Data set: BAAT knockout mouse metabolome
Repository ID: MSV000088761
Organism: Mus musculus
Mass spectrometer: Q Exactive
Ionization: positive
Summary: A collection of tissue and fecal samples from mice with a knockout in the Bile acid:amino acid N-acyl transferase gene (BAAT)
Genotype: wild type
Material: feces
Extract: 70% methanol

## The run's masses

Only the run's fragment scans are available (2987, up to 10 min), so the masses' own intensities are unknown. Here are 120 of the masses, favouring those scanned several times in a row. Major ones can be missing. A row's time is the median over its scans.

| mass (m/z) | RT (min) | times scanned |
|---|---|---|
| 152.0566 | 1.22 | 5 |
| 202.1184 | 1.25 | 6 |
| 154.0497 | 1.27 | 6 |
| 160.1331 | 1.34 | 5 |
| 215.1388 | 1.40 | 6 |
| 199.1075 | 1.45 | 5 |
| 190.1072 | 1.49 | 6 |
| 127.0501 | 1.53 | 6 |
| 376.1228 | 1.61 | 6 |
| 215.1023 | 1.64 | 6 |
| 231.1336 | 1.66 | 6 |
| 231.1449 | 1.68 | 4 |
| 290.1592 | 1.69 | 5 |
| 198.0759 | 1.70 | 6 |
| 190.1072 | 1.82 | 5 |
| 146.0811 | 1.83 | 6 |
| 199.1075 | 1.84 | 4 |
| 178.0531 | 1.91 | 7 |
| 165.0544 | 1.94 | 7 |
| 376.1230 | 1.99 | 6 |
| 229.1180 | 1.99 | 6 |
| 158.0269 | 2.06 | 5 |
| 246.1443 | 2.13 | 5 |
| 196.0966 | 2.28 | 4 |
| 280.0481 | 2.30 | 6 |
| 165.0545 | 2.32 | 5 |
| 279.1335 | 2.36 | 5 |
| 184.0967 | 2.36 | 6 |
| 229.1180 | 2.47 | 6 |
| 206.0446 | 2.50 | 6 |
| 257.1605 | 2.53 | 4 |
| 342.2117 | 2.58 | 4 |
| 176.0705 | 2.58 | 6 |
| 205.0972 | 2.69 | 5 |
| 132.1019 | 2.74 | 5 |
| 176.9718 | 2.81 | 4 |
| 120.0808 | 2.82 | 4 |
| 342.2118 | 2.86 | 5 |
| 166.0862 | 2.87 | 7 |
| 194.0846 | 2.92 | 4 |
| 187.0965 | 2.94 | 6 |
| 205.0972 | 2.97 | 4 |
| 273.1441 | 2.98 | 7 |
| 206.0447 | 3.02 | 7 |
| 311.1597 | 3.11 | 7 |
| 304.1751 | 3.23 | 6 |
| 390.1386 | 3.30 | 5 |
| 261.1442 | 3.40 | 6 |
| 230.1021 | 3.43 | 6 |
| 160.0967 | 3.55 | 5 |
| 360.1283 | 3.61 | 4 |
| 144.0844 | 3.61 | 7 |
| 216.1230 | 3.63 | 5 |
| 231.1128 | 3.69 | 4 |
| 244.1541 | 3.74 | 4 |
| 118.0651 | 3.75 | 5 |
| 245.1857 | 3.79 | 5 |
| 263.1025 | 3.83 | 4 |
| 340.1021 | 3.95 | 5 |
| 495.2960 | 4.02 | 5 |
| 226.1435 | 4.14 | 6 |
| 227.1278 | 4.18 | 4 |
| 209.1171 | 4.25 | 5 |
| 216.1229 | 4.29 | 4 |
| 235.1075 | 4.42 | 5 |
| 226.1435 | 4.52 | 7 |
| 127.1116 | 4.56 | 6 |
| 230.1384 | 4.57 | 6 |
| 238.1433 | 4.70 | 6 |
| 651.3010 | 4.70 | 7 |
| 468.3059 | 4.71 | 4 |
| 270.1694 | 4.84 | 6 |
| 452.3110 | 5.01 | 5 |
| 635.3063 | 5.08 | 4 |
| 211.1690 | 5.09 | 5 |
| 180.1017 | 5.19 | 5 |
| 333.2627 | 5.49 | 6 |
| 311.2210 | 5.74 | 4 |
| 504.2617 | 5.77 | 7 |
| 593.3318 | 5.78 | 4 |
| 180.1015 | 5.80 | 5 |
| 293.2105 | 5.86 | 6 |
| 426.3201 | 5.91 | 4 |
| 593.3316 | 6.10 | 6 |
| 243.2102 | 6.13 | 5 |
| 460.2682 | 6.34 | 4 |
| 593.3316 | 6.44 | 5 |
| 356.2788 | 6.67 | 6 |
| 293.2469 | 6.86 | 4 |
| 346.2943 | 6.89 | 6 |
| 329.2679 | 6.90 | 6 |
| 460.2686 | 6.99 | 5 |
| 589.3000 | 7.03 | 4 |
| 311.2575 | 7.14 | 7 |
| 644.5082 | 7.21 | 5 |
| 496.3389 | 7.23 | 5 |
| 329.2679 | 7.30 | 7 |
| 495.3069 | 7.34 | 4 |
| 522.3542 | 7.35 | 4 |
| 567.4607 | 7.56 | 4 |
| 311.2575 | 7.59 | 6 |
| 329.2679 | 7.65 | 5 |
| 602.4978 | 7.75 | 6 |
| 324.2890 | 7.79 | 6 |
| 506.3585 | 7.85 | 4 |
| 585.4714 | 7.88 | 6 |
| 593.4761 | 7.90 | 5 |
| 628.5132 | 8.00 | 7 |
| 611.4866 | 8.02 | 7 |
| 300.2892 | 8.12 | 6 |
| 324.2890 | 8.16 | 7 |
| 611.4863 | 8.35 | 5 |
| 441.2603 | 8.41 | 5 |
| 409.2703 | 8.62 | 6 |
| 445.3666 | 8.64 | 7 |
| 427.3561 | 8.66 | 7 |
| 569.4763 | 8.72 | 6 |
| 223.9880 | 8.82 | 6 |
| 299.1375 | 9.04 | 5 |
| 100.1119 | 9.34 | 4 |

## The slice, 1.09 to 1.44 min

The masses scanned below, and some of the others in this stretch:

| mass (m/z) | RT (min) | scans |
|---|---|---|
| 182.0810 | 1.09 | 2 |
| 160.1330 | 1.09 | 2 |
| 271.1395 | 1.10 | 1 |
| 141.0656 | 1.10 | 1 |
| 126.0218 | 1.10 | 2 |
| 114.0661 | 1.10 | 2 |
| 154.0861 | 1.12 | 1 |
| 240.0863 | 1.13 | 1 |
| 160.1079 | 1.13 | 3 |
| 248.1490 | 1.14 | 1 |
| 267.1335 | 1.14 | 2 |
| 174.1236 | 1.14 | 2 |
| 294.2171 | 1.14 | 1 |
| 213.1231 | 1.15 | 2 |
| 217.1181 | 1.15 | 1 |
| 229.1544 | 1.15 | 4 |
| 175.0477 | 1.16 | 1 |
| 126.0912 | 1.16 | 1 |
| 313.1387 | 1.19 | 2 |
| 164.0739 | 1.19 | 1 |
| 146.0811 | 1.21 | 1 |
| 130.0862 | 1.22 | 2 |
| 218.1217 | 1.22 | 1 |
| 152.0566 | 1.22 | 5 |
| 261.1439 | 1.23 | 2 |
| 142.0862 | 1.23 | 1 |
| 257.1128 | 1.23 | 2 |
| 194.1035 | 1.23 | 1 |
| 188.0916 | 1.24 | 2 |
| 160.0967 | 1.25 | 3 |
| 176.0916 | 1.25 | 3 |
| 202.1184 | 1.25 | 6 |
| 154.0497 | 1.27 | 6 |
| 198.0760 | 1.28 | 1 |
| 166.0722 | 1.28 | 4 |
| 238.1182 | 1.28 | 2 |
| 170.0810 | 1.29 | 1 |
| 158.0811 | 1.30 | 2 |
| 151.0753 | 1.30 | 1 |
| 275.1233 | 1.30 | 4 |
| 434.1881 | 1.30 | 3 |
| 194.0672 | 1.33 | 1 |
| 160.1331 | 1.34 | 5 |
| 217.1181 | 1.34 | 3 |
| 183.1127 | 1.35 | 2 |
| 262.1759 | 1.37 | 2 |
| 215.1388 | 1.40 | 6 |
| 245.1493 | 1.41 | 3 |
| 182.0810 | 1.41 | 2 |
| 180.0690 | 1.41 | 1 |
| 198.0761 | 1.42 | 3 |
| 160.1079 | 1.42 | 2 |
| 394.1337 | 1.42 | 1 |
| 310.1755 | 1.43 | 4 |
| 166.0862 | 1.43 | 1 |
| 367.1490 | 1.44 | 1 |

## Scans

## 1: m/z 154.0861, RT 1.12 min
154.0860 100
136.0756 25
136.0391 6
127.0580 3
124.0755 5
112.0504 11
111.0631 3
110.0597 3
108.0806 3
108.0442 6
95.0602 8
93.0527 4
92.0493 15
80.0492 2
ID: Ion C8H12NO2+, likely [M+H]+ of C8H11NO2; structure open. (p = 0.84).
Assigned peaks: 80.0492 C5H6N+ loss of C3H6O2 | 92.0493 C6H6N+ loss of C2H6O2 | 108.0442 C6H6NO+ loss of C2H6O | 108.0806 C7H10N+ loss of CH2O2 | 110.0597 C6H8NO+ loss of C2H4O | 124.0755 C7H10NO+ loss of CH2O | 136.0756 C8H10NO+ loss of H2O | 154.0860 C8H12NO2+ precursor
Ranked candidates for C8H11NO2 [M+H]+: 4-Deoxypyridoxine, Cc1ncc(CO)c(C)c1O 32% | other 68%

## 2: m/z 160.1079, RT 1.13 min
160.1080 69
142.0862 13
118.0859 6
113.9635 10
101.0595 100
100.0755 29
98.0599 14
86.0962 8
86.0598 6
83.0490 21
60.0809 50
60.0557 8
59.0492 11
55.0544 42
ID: Ion C6H14N3O2+, likely [M+H]+ of C6H13N3O2; structure open. (p = 0.98).
Assigned peaks: 55.0544 C4H7+ loss of C2H7N3O2 | 59.0492 C3H7O+ loss of C3H7N3O | 60.0809 C3H10N+ loss of C3H4N2O2 | 83.0490 C5H7O+ loss of CH7N3O | 86.0598 C4H8NO+ loss of C2H6N2O | 86.0962 C5H12N+ loss of CH2N2O2 | 98.0599 C5H8NO+ loss of CH6N2O | 100.0755 C5H10NO+ loss of CH4N2O | 101.0595 C5H9O2+ loss of CH5N3 | 118.0859 C5H12NO2+ loss of CH2N2 | 160.1080 C6H14N3O2+ precursor
Ranked candidates for C6H13N3O2 [M+H]+: delta-guanidinovaleric acid, N=C(N)NCCCCC(=O)O 38% | other 62%

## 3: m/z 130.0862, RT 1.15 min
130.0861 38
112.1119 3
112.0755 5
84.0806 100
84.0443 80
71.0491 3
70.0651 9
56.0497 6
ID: Composition C6H12NO2+; not identified further. (p = 1.00). Class: Carboxylic acids and derivatives.
Assigned peaks: 56.0497 C3H6N+ loss of C3H6O2 | 70.0651 C4H8N+ loss of C2H4O2 | 84.0443 C4H6NO+ loss of C2H6O | 84.0806 C5H10N+ loss of CH2O2 | 112.0755 C6H10NO+ loss of H2O | 130.0861 C6H12NO2+ precursor

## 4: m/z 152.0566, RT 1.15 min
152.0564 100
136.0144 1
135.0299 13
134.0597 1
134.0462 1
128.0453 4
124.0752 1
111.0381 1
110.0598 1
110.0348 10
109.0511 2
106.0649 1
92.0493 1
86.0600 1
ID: Putatively guanine (C5H5N5O, [M+H]+): c1nc2[nH]c(N)nc(=O)c2[nH]1. Class: Organoheterocyclic compounds / Imidazopyrimidines.
Assigned peaks: 109.0511 C4H5N4+ loss of HNCO | 110.0348 C4H4N3O+ loss of CH2N2 | 134.0462 C5H4N5+ loss of H2O | 135.0299 C5H3N4O+ loss of NH3 | 152.0564 C5H6N5O+ precursor

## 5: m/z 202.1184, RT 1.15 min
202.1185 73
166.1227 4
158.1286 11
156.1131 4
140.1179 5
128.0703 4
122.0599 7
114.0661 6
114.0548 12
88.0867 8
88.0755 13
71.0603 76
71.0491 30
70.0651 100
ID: C8H15N3O3, [M+H]+: 2-Oxo-5-(3,3-dimethylguanidine-1-yl)pentanoic acid or an isomer (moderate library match). CN(C)C(=N)NCCCC(=O)C(=O)O.
Assigned peaks: 70.0651 C4H8N+ loss of C4H8N2O3 | 71.0603 C3H7N2+ loss of C5H9NO3 | 88.0867 C3H10N3+ loss of C5H6O3 | 114.0548 C5H8NO2+ loss of C3H8N2O | 140.1179 C7H14N3+ loss of CH2O3 | 158.1286 C7H16N3O+ loss of CO2 | 202.1185 C8H16N3O3+ precursor

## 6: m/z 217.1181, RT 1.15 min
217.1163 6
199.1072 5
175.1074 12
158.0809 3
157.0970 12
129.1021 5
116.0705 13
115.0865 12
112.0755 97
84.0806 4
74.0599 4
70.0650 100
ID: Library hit: 2,5-Bis(acetylamino)pentanoic acid; C9H16N2O4; [M+H]+; CC(=O)NCCCC(NC(C)=O)C(=O)O. Compound class: Organic acids and derivatives > Carboxylic acids and derivatives.
Assigned peaks: 70.0650 C4H8N+ loss of C5H9NO4 | 84.0806 C5H10N+ loss of C4H7NO4 | 112.0755 C6H10NO+ loss of C3H7NO3 | 115.0865 C5H11N2O+ loss of C4H6O3 | 116.0705 C5H10NO2+ loss of C4H7NO2 | 129.1021 C6H13N2O+ loss of C3H4O3 | 157.0970 C7H13N2O2+ loss of C2H4O2 | 158.0809 C7H12NO3+ loss of C2H5NO | 175.1074 C7H15N2O3+ loss of C2H2O | 199.1072 C9H15N2O3+ loss of H2O | 217.1163 C9H17N2O4+ precursor

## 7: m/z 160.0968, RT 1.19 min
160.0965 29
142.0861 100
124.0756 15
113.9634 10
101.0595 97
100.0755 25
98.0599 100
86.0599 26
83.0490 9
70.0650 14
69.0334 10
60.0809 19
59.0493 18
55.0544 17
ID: Ion C7H14NO3+, likely [M+H]+ of C7H13NO3; structure open. (p = 0.95).
Assigned peaks: 55.0544 C4H7+ loss of C3H7NO3 | 59.0493 C3H7O+ loss of C4H7NO2 | 60.0809 C3H10N+ loss of C4H4O3 | 69.0334 C4H5O+ loss of C3H9NO2 | 70.0650 C4H8N+ loss of C3H6O3 | 83.0490 C5H7O+ loss of C2H7NO2 | 86.0599 C4H8NO+ loss of C3H6O2 | 98.0599 C5H8NO+ loss of C2H6O2 | 100.0755 C5H10NO+ loss of C2H4O2 | 101.0595 C5H9O2+ loss of C2H5NO | 124.0756 C7H10NO+ loss of 2 H2O | 142.0861 C7H12NO2+ loss of H2O | 160.0965 C7H14NO3+ precursor
Ranked candidates for C7H13NO3 [M+H]+: C2:0 N-Acyl 5-aminovaleric acid, CC(=O)NCCCCC(=O)O 29% | 1-(2,3-dihydroxypropyl)pyrrolidin-2-one, O=C1CCCN1CC(O)CO (in silico) 3% | other 68%

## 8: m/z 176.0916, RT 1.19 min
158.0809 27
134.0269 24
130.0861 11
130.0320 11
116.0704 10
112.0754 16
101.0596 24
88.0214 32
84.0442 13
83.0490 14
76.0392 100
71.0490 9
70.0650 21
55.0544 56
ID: Ion C7H14NO4+, likely [M+H]+ of C7H13NO4; structure open. (p = 0.98). Class: Carboxylic acids and derivatives.
Assigned peaks: 55.0544 C4H7+ loss of C3H7NO4 | 70.0650 C4H8N+ loss of C3H6O4 | 71.0490 C4H7O+ loss of C3H7NO3 | 76.0392 C2H6NO2+ loss of C5H8O2 | 83.0490 C5H7O+ loss of C2H7NO3 | 84.0442 C4H6NO+ loss of C3H8O3 | 101.0596 C5H9O2+ loss of C2H5NO2 | 112.0754 C6H10NO+ loss of CH2O2 + H2O | 116.0704 C5H10NO2+ loss of C2H4O2 | 130.0861 C6H12NO2+ loss of CH2O2 | 158.0809 C7H12NO3+ loss of H2O

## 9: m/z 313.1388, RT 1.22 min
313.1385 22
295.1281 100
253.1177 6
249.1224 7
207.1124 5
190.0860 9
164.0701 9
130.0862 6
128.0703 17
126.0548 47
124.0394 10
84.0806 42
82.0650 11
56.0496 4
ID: Ion C14H21N2O6+, likely [M+H]+ of C14H20N2O6; structure open. (p = 0.92). Class: Carboxylic acids and derivatives.
Assigned peaks: 56.0496 C3H6N+ | 82.0650 C5H8N+ | 84.0806 C5H10N+ | 124.0394 C6H6NO2+ loss of C8H15NO4 | 126.0548 C6H8NO2+ loss of C8H13NO4 | 128.0703 C6H10NO2+ loss of C8H11NO4 | 130.0862 C6H12NO2+ loss of C8H9NO4 | 164.0701 C9H10NO2+ loss of C5H11NO4 | 190.0860 C11H12NO2+ loss of C3H9NO4 | 207.1124 C11H15N2O2+ loss of C3H6O4 | 249.1224 C13H17N2O3+ loss of CH2O2 + H2O | 253.1177 C12H17N2O4+ loss of C2H4O2 | 295.1281 C14H19N2O5+ loss of H2O | 313.1385 C14H21N2O6+ precursor

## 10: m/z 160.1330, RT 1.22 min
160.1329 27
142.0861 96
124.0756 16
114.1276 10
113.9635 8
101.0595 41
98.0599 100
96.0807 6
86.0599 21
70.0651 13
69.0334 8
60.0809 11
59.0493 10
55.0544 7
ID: Composition C8H18NO2+; not identified further. (p = 1.00). Class: Carboxylic acids and derivatives.
Assigned peaks: 55.0544 C4H7+ loss of C4H11NO2 | 59.0493 C3H7O+ loss of C5H11NO | 60.0809 C3H10N+ loss of C5H8O2 | 69.0334 C4H5O+ | 70.0651 C4H8N+ loss of C4H10O2 | 86.0599 C4H8NO+ loss of C4H10O | 96.0807 C6H10N+ | 98.0599 C5H8NO+ | 101.0595 C5H9O2+ loss of C3H9N | 114.1276 C7H16N+ loss of CH2O2 | 160.1329 C8H18NO2+ precursor

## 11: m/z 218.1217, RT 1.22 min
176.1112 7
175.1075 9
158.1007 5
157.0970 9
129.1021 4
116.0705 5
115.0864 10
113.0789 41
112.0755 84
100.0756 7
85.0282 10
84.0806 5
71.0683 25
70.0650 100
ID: [M+H]+ of C9H16N2O4, probably 2,5-Bis(acetylamino)pentanoic acid, CC(=O)NCCCC(NC(C)=O)C(=O)O. (p = 0.82) Class: Carboxylic acids and derivatives. What was isolated is the M+1 isotope of that ion.

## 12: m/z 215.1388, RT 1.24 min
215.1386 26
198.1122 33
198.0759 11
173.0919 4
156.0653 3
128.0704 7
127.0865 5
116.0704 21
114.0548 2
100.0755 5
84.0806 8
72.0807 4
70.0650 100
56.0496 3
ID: Ion C10H19N2O3+, likely [M+H]+ of C10H18N2O3; structure open. (p = 0.98). Class: Carboxylic acids and derivatives.
Assigned peaks: 70.0650 C4H8N+ loss of C6H11NO3 | 84.0806 C5H10N+ loss of C5H9NO3 | 100.0755 C5H10NO+ loss of C5H9NO2 | 116.0704 C5H10NO2+ loss of C5H9NO | 127.0865 C6H11N2O+ loss of C4H8O2 | 128.0704 C6H10NO2+ loss of C4H9NO | 173.0919 C7H13N2O3+ loss of C3H6 | 198.1122 C10H16NO3+ loss of NH3 | 215.1386 C10H19N2O3+ precursor
Ranked candidates for C10H18N2O3 [M+H]+: 1-(5-aminopentanoyl)pyrrolidine-2-carboxylic acid, NCCCCC(=O)N1CCCC1C(=O)O (in silico) 19% | other 81%

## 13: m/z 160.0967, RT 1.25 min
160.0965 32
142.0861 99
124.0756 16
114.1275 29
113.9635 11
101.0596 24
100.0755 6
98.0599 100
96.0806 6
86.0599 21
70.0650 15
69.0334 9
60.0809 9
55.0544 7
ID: Composition C7H14NO3+; not identified further. (p = 1.00).
Assigned peaks: 55.0544 C4H7+ loss of C3H7NO3 | 60.0809 C3H10N+ loss of C4H4O3 | 69.0334 C4H5O+ loss of C3H9NO2 | 70.0650 C4H8N+ loss of C3H6O3 | 86.0599 C4H8NO+ loss of C3H6O2 | 96.0806 C6H10N+ loss of CH2O2 + H2O | 98.0599 C5H8NO+ loss of C2H6O2 | 100.0755 C5H10NO+ loss of C2H4O2 | 101.0596 C5H9O2+ loss of C2H5NO | 124.0756 C7H10NO+ loss of 2 H2O | 142.0861 C7H12NO2+ loss of H2O | 160.0965 C7H14NO3+ precursor

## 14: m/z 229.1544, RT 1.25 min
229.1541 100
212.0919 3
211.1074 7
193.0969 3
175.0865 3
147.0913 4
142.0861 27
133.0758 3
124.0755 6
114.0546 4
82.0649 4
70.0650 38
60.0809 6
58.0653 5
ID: Composition C11H21N2O3+; not identified further. (p = 1.00). Class: Carboxylic acids and derivatives.
Assigned peaks: 58.0653 C3H8N+ loss of C8H13NO3 | 60.0809 C3H10N+ loss of C8H11NO3 | 70.0650 C4H8N+ loss of C7H13NO3 | 82.0649 C5H8N+ loss of C6H13NO3 | 114.0546 C5H8NO2+ loss of C6H13NO | 124.0755 C7H10NO+ loss of C4H11NO2 | 133.0758 C8H9N2+ | 142.0861 C7H12NO2+ loss of C4H9NO | 147.0913 C9H11N2+ | 229.1541 C11H21N2O3+ precursor

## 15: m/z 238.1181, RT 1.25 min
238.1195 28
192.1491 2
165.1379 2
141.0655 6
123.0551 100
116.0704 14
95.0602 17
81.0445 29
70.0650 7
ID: Ion C11H16N3O3+, likely [M+H]+ of C11H15N3O3; structure open. (p = 0.99). Class: Carboxylic acids and derivatives.
Assigned peaks: 70.0650 C4H8N+ loss of C7H8N2O3 | 81.0445 C4H5N2+ loss of C7H11NO3 | 95.0602 C5H7N2+ loss of C6H9NO3 | 116.0704 C5H10NO2+ loss of C6H6N2O | 123.0551 C6H7N2O+ loss of C5H9NO2 | 141.0655 C6H9N2O2+ loss of C5H7NO | 238.1195 C11H16N3O3+ precursor
Ranked candidates for C11H15N3O3 [M+H]+: O=C(O)C1CCCN1C(=O)CCc1c[nH]cn1 (in silico) 21% | other 79%

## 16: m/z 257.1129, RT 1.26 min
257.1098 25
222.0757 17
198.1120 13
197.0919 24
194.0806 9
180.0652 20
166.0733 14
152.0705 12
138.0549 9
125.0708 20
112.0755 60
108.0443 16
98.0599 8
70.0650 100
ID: Composition C11H17N2O5+; not identified further. (p = 0.98). Class: Carboxylic acids and derivatives.
Assigned peaks: 70.0650 C4H8N+ loss of C7H9NO5 | 98.0599 C5H8NO+ loss of C6H9NO4 | 108.0443 C6H6NO+ loss of C5H11NO4 | 112.0755 C6H10NO+ loss of C5H7NO4 | 125.0708 C6H9N2O+ loss of C5H8O4 | 138.0549 C7H8NO2+ loss of C4H9NO3 | 152.0705 C8H10NO2+ loss of C3H7NO3 | 166.0733 C8H10N2O2+• | 180.0652 C9H10NO3+ loss of C2H7NO2 | 194.0806 C10H12NO3+ loss of CH5NO2 | 197.0919 C9H13N2O3+ loss of C2H4O2 | 198.1120 C10H16NO3+ loss of CHNO2 | 222.0757 C11H12NO4+ loss of H2O + NH3 | 257.1098 C11H17N2O5+ precursor

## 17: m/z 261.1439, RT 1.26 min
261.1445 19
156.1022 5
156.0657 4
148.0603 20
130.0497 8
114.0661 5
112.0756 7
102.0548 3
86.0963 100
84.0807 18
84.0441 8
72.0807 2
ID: [M+H]+ of C11H20N2O5. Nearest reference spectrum Leu-Glu, CC(C)CC(N)C(=O)NC(CCC(=O)O)C(=O)O; the fit is partial, so an isomer is as likely. (Organic acids and derivatives / Carboxylic acids and derivatives).
Assigned peaks: 72.0807 C4H10N+ loss of C7H11NO5 | 84.0441 C4H6NO+ loss of C7H15NO4 | 84.0807 C5H10N+ loss of C6H11NO5 | 86.0963 C5H12N+ loss of C6H9NO5 | 102.0548 C4H8NO2+ loss of C7H13NO3 | 130.0497 C5H8NO3+ loss of C6H13NO2 | 148.0603 C5H10NO4+ loss of C6H11NO | 261.1445 C11H21N2O5+ precursor

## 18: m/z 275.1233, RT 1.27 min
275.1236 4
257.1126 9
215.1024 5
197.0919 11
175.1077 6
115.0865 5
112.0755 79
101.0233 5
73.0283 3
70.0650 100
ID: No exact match. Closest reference: 2,5-Bis(acetylamino)pentanoic acid, CC(=O)NCCCC(NC(C)=O)C(=O)O ([M+H]+ 217.1183), shifted by +58.0055 (+C2H2O2). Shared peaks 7, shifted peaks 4. Formula C11H18N2O6, [M+H]+. The scaffold is a hypothesis.
Assigned peaks: 70.0650 C4H8N+ | 112.0755 C6H10NO+ loss of C5H9NO5 | 115.0865 C5H11N2O+ loss of C6H8O5 | 175.1077 C7H15N2O3+ loss of C4H4O3 | 197.0919 C9H13N2O3+ loss of C2H6O3 | 215.1024 C9H15N2O4+ loss of C2H4O2 | 257.1126 C11H17N2O5+ loss of H2O | 275.1236 C11H19N2O6+ precursor

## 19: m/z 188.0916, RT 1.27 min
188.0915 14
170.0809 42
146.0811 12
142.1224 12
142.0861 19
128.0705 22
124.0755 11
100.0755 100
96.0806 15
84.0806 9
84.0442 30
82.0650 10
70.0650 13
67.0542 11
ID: Ion C8H14NO4+, likely [M+H]+ of C8H13NO4; structure open. (p = 0.82).
Assigned peaks: 67.0542 C5H7+ loss of C3H7NO4 | 70.0650 C4H8N+ loss of C4H6O4 | 82.0650 C5H8N+ loss of C3H6O4 | 84.0442 C4H6NO+ loss of C4H8O3 | 84.0806 C5H10N+ loss of C3H4O4 | 96.0806 C6H10N+ loss of C2H4O4 | 100.0755 C5H10NO+ loss of C3H4O3 | 124.0755 C7H10NO+ loss of CH2O2 + H2O | 128.0705 C6H10NO2+ loss of C2H4O2 | 142.0861 C7H12NO2+ loss of CH2O2 | 146.0811 C6H12NO3+ loss of C2H2O | 170.0809 C8H12NO3+ loss of H2O | 188.0915 C8H14NO4+ precursor

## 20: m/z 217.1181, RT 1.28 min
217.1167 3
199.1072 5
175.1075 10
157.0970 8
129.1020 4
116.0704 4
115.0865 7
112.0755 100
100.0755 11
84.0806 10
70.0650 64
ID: C9H16N2O4, seen as [M+H]+. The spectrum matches 2,5-Bis(acetylamino)pentanoic acid, CC(=O)NCCCC(NC(C)=O)C(=O)O (MSI level 2). (Carboxylic acids and derivatives).
Assigned peaks: 70.0650 C4H8N+ loss of C5H9NO4 | 84.0806 C5H10N+ loss of C4H7NO4 | 112.0755 C6H10NO+ loss of C3H7NO3 | 115.0865 C5H11N2O+ loss of C4H6O3 | 116.0704 C5H10NO2+ loss of C4H7NO2 | 129.1020 C6H13N2O+ loss of C3H4O3 | 157.0970 C7H13N2O2+ loss of C2H4O2 | 175.1075 C7H15N2O3+ loss of C2H2O | 199.1072 C9H15N2O3+ loss of H2O | 217.1167 C9H17N2O4+ precursor

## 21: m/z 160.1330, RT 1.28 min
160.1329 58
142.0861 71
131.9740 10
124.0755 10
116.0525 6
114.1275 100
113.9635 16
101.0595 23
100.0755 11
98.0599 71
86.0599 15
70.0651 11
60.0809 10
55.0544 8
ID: Composition C8H18NO2+; not identified further. (p = 1.00). Class: Carboxylic acids and derivatives.
Assigned peaks: 55.0544 C4H7+ loss of C4H11NO2 | 60.0809 C3H10N+ loss of C5H8O2 | 70.0651 C4H8N+ loss of C4H10O2 | 86.0599 C4H8NO+ loss of C4H10O | 98.0599 C5H8NO+ | 100.0755 C5H10NO+ loss of C3H8O | 101.0595 C5H9O2+ loss of C3H9N | 114.1275 C7H16N+ loss of CH2O2 | 160.1329 C8H18NO2+ precursor

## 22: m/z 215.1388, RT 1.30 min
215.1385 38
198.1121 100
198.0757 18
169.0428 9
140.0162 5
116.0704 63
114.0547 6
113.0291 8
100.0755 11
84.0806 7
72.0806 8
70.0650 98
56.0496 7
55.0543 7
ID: Ion C10H19N2O3+, likely [M+H]+ of C10H18N2O3; structure open. (p = 0.99). Class: Carboxylic acids and derivatives.
Assigned peaks: 55.0543 C4H7+ loss of C6H12N2O3 | 56.0496 C3H6N+ loss of C7H13NO3 | 70.0650 C4H8N+ loss of C6H11NO3 | 72.0806 C4H10N+ loss of C6H9NO3 | 84.0806 C5H10N+ loss of C5H9NO3 | 100.0755 C5H10NO+ loss of C5H9NO2 | 114.0547 C5H8NO2+ loss of C5H11NO | 116.0704 C5H10NO2+ loss of C5H9NO | 198.1121 C10H16NO3+ loss of NH3 | 215.1385 C10H19N2O3+ precursor
Ranked candidates for C10H18N2O3 [M+H]+: 1-(5-aminopentanoyl)pyrrolidine-2-carboxylic acid, NCCCCC(=O)N1CCCC1C(=O)O (in silico) 19% | other 81%

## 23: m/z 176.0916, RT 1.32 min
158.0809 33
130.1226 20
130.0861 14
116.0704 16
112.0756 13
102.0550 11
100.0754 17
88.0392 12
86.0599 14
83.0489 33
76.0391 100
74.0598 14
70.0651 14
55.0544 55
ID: Ion C7H14NO4+, likely [M+H]+ of C7H13NO4; structure open. (p = 0.98). Class: Carboxylic acids and derivatives.
Assigned peaks: 55.0544 C4H7+ loss of C3H7NO4 | 70.0651 C4H8N+ loss of C3H6O4 | 74.0598 C3H8NO+ loss of C4H6O3 | 76.0391 C2H6NO2+ loss of C5H8O2 | 83.0489 C5H7O+ loss of C2H7NO3 | 86.0599 C4H8NO+ loss of C3H6O3 | 88.0392 C3H6NO2+ loss of C4H8O2 | 100.0754 C5H10NO+ loss of C2H4O3 | 102.0550 C4H8NO2+ loss of C3H6O2 | 112.0756 C6H10NO+ loss of CH2O2 + H2O | 116.0704 C5H10NO2+ loss of C2H4O2 | 130.0861 C6H12NO2+ loss of CH2O2 | 158.0809 C7H12NO3+ loss of H2O

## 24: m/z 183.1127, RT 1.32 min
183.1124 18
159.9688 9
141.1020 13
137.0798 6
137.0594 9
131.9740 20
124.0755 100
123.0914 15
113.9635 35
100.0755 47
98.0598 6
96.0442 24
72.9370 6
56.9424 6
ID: Composition C9H15N2O2+; not identified further. (p = 0.97).
Assigned peaks: 96.0442 C5H6NO+ loss of C4H9NO | 98.0598 C5H8NO+ loss of C4H7NO | 100.0755 C5H10NO+ loss of C4H5NO | 123.0914 C7H11N2+ loss of C2H4O2 | 124.0755 C7H10NO+ loss of C2H5NO | 137.0594 C8H9O2+ loss of CH6N2 | 141.1020 C7H13N2O+ loss of C2H2O | 183.1124 C9H15N2O2+ precursor
Ranked candidates for C9H14N2O2 [M+H]+: CC(=O)NCCCN1CC=CC1=O (in silico) 9% | CC#CC(=O)NCCCNC(C)=O (in silico) 4% | other 87%

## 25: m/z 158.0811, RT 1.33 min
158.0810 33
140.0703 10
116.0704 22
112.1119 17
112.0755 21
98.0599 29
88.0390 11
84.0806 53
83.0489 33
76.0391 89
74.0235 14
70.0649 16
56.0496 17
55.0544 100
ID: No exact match. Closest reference: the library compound, CCC=CC(=O)NC(C)C(=O)O ([M+H]+ 172.0968), shifted by -14.0157 (-CH2). 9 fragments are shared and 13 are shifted. Ion C7H12NO3+, neutral C7H11NO3. The scaffold is a hypothesis.
Assigned peaks: 55.0544 C4H7+ loss of C3H5NO3 | 56.0496 C3H6N+ loss of C4H6O3 | 70.0649 C4H8N+ loss of C3H4O3 | 74.0235 C2H4NO2+ loss of C5H8O | 76.0391 C2H6NO2+ loss of C5H6O | 83.0489 C5H7O+ loss of C2H5NO2 | 84.0806 C5H10N+ loss of C2H2O3 | 88.0390 C3H6NO2+ loss of C4H6O | 98.0599 C5H8NO+ loss of C2H4O2 | 112.0755 C6H10NO+ loss of CH2O2 | 116.0704 C5H10NO2+ loss of C2H2O | 140.0703 C7H10NO2+ loss of H2O | 158.0810 C7H12NO3+ precursor

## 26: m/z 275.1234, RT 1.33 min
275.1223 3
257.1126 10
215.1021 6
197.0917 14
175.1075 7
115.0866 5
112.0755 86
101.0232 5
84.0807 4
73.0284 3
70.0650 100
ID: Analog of 2,5-Bis(acetylamino)pentanoic acid (CC(=O)NCCCC(NC(C)=O)C(=O)O); mass difference +58.0055, +C2H2O2. 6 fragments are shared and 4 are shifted. Likely C11H18N2O6, observed as [M+H]+. The link is tentative.
Assigned peaks: 70.0650 C4H8N+ | 84.0807 C5H10N+ loss of C6H9NO6 | 112.0755 C6H10NO+ loss of C5H9NO5 | 115.0866 C5H11N2O+ loss of C6H8O5 | 175.1075 C7H15N2O3+ loss of C4H4O3 | 197.0917 C9H13N2O3+ loss of C2H6O3 | 215.1021 C9H15N2O4+ loss of C2H4O2 | 257.1126 C11H17N2O5+ loss of H2O | 275.1223 C11H19N2O6+ precursor

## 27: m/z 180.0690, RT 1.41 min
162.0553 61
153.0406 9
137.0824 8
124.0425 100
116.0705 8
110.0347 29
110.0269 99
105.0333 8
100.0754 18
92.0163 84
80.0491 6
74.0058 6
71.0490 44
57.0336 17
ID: Candidate ion formulas, none certain: C6H14NO3S+ 0.64. If right, neutral C6H13NO3S, [M+H]+. Assuming C6H14NO3S+: assigned product ions: 124.0425 C3H10NO2S+, 116.0705 C5H10NO2+, 110.0269 C2H8NO2S+, 100.0754 C5H10NO+, 92.0163 C2H6NOS+, 80.0491 C5H6N+, 74.0058 C2H4NS+, 71.0490 C4H7O+, 57.0336 C3H5O+. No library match.

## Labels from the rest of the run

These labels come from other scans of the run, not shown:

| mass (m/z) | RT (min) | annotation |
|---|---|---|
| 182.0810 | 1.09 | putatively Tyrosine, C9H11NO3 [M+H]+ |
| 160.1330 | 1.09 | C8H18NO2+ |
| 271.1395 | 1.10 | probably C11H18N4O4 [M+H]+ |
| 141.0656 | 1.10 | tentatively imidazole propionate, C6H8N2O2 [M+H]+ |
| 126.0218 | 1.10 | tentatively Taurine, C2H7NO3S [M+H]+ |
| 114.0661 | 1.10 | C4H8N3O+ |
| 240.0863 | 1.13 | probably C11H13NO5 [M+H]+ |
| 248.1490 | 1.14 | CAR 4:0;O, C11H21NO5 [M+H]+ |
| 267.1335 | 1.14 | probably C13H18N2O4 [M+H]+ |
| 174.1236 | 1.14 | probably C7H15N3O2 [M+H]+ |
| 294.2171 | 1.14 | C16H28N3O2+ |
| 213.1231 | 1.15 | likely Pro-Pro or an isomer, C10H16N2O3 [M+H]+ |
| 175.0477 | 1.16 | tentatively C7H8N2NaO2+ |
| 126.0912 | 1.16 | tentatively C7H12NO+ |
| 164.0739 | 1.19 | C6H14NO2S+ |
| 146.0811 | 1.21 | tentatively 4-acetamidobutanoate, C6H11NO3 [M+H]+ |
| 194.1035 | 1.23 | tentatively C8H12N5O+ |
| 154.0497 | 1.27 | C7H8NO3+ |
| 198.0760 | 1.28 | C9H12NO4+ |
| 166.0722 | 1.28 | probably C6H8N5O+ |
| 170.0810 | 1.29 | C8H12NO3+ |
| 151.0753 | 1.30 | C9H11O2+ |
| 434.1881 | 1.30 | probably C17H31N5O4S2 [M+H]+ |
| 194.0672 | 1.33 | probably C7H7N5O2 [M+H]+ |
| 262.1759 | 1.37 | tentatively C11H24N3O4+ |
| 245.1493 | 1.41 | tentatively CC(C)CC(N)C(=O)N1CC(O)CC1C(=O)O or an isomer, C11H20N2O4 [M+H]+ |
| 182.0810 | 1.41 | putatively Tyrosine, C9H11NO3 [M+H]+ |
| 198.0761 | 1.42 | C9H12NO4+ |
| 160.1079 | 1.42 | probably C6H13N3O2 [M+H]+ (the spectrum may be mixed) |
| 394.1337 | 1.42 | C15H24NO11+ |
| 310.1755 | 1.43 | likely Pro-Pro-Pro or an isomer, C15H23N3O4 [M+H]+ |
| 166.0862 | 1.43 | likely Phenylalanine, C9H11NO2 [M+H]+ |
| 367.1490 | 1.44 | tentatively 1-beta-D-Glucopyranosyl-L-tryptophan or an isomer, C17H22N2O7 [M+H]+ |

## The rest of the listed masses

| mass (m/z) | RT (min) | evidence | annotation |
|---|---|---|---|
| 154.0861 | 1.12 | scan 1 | probably C8H11NO2 [M+H]+ |
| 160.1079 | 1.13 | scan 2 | probably C6H13N3O2 [M+H]+ |
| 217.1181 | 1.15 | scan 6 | putatively 2,5-Bis(acetylamino)pentanoic acid, C9H16N2O4 [M+H]+ |
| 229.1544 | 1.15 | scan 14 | C11H21N2O3+ |
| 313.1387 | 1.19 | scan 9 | probably C14H20N2O6 [M+H]+ |
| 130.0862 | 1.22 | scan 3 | C6H12NO2+ |
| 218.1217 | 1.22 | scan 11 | perhaps an isotope peak of C9H17N2O4+ |
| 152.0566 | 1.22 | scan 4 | putatively guanine, C5H5N5O [M+H]+ |
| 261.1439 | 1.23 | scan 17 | tentatively Leu-Glu or an isomer, C11H20N2O5 [M+H]+ |
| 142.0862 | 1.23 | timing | probably [M+H-H2O]+ of the molecule that gives 160.0967 (C7H13NO3) |
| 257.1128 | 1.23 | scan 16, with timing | probably [M+H-H2O]+ of the molecule that gives 275.1233 (C11H18N2O6) |
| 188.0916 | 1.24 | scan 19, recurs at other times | probably C8H13NO4 [M+H]+ (perhaps background, or a peak's tail) |
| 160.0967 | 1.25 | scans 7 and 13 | probably C7H13NO3 [M+H]+ |
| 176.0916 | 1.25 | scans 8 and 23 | probably C7H13NO4 [M+H]+ |
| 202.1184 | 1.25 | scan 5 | tentatively 2-Oxo-5-(3,3-dimethylguanidine-1-yl)pentanoic acid or an isomer, C8H15N3O3 [M+H]+ |
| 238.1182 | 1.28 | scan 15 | probably C11H15N3O3 [M+H]+ |
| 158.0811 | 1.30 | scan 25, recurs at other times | probably C7H11NO3 [M+H]+ (perhaps background, or a peak's tail) |
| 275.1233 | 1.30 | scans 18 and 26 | probably C11H18N2O6 [M+H]+ |
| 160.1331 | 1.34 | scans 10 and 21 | C8H18NO2+ |
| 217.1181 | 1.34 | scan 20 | putatively 2,5-Bis(acetylamino)pentanoic acid, C9H16N2O4 [M+H]+ |
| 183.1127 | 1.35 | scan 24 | C9H15N2O2+ |
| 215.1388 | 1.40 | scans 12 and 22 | probably C10H18N2O3 [M+H]+ |
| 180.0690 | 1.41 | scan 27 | no label |

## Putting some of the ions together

- At 1.25 min, 2 masses probably come from one molecule, C7H13NO3: 160.0967 [M+H]+ and 142.0862 [M+H-H2O]+.
- At 1.30 min, 2 masses probably come from one molecule, C11H18N2O6: 275.1233 [M+H]+ and 257.1128 [M+H-H2O]+.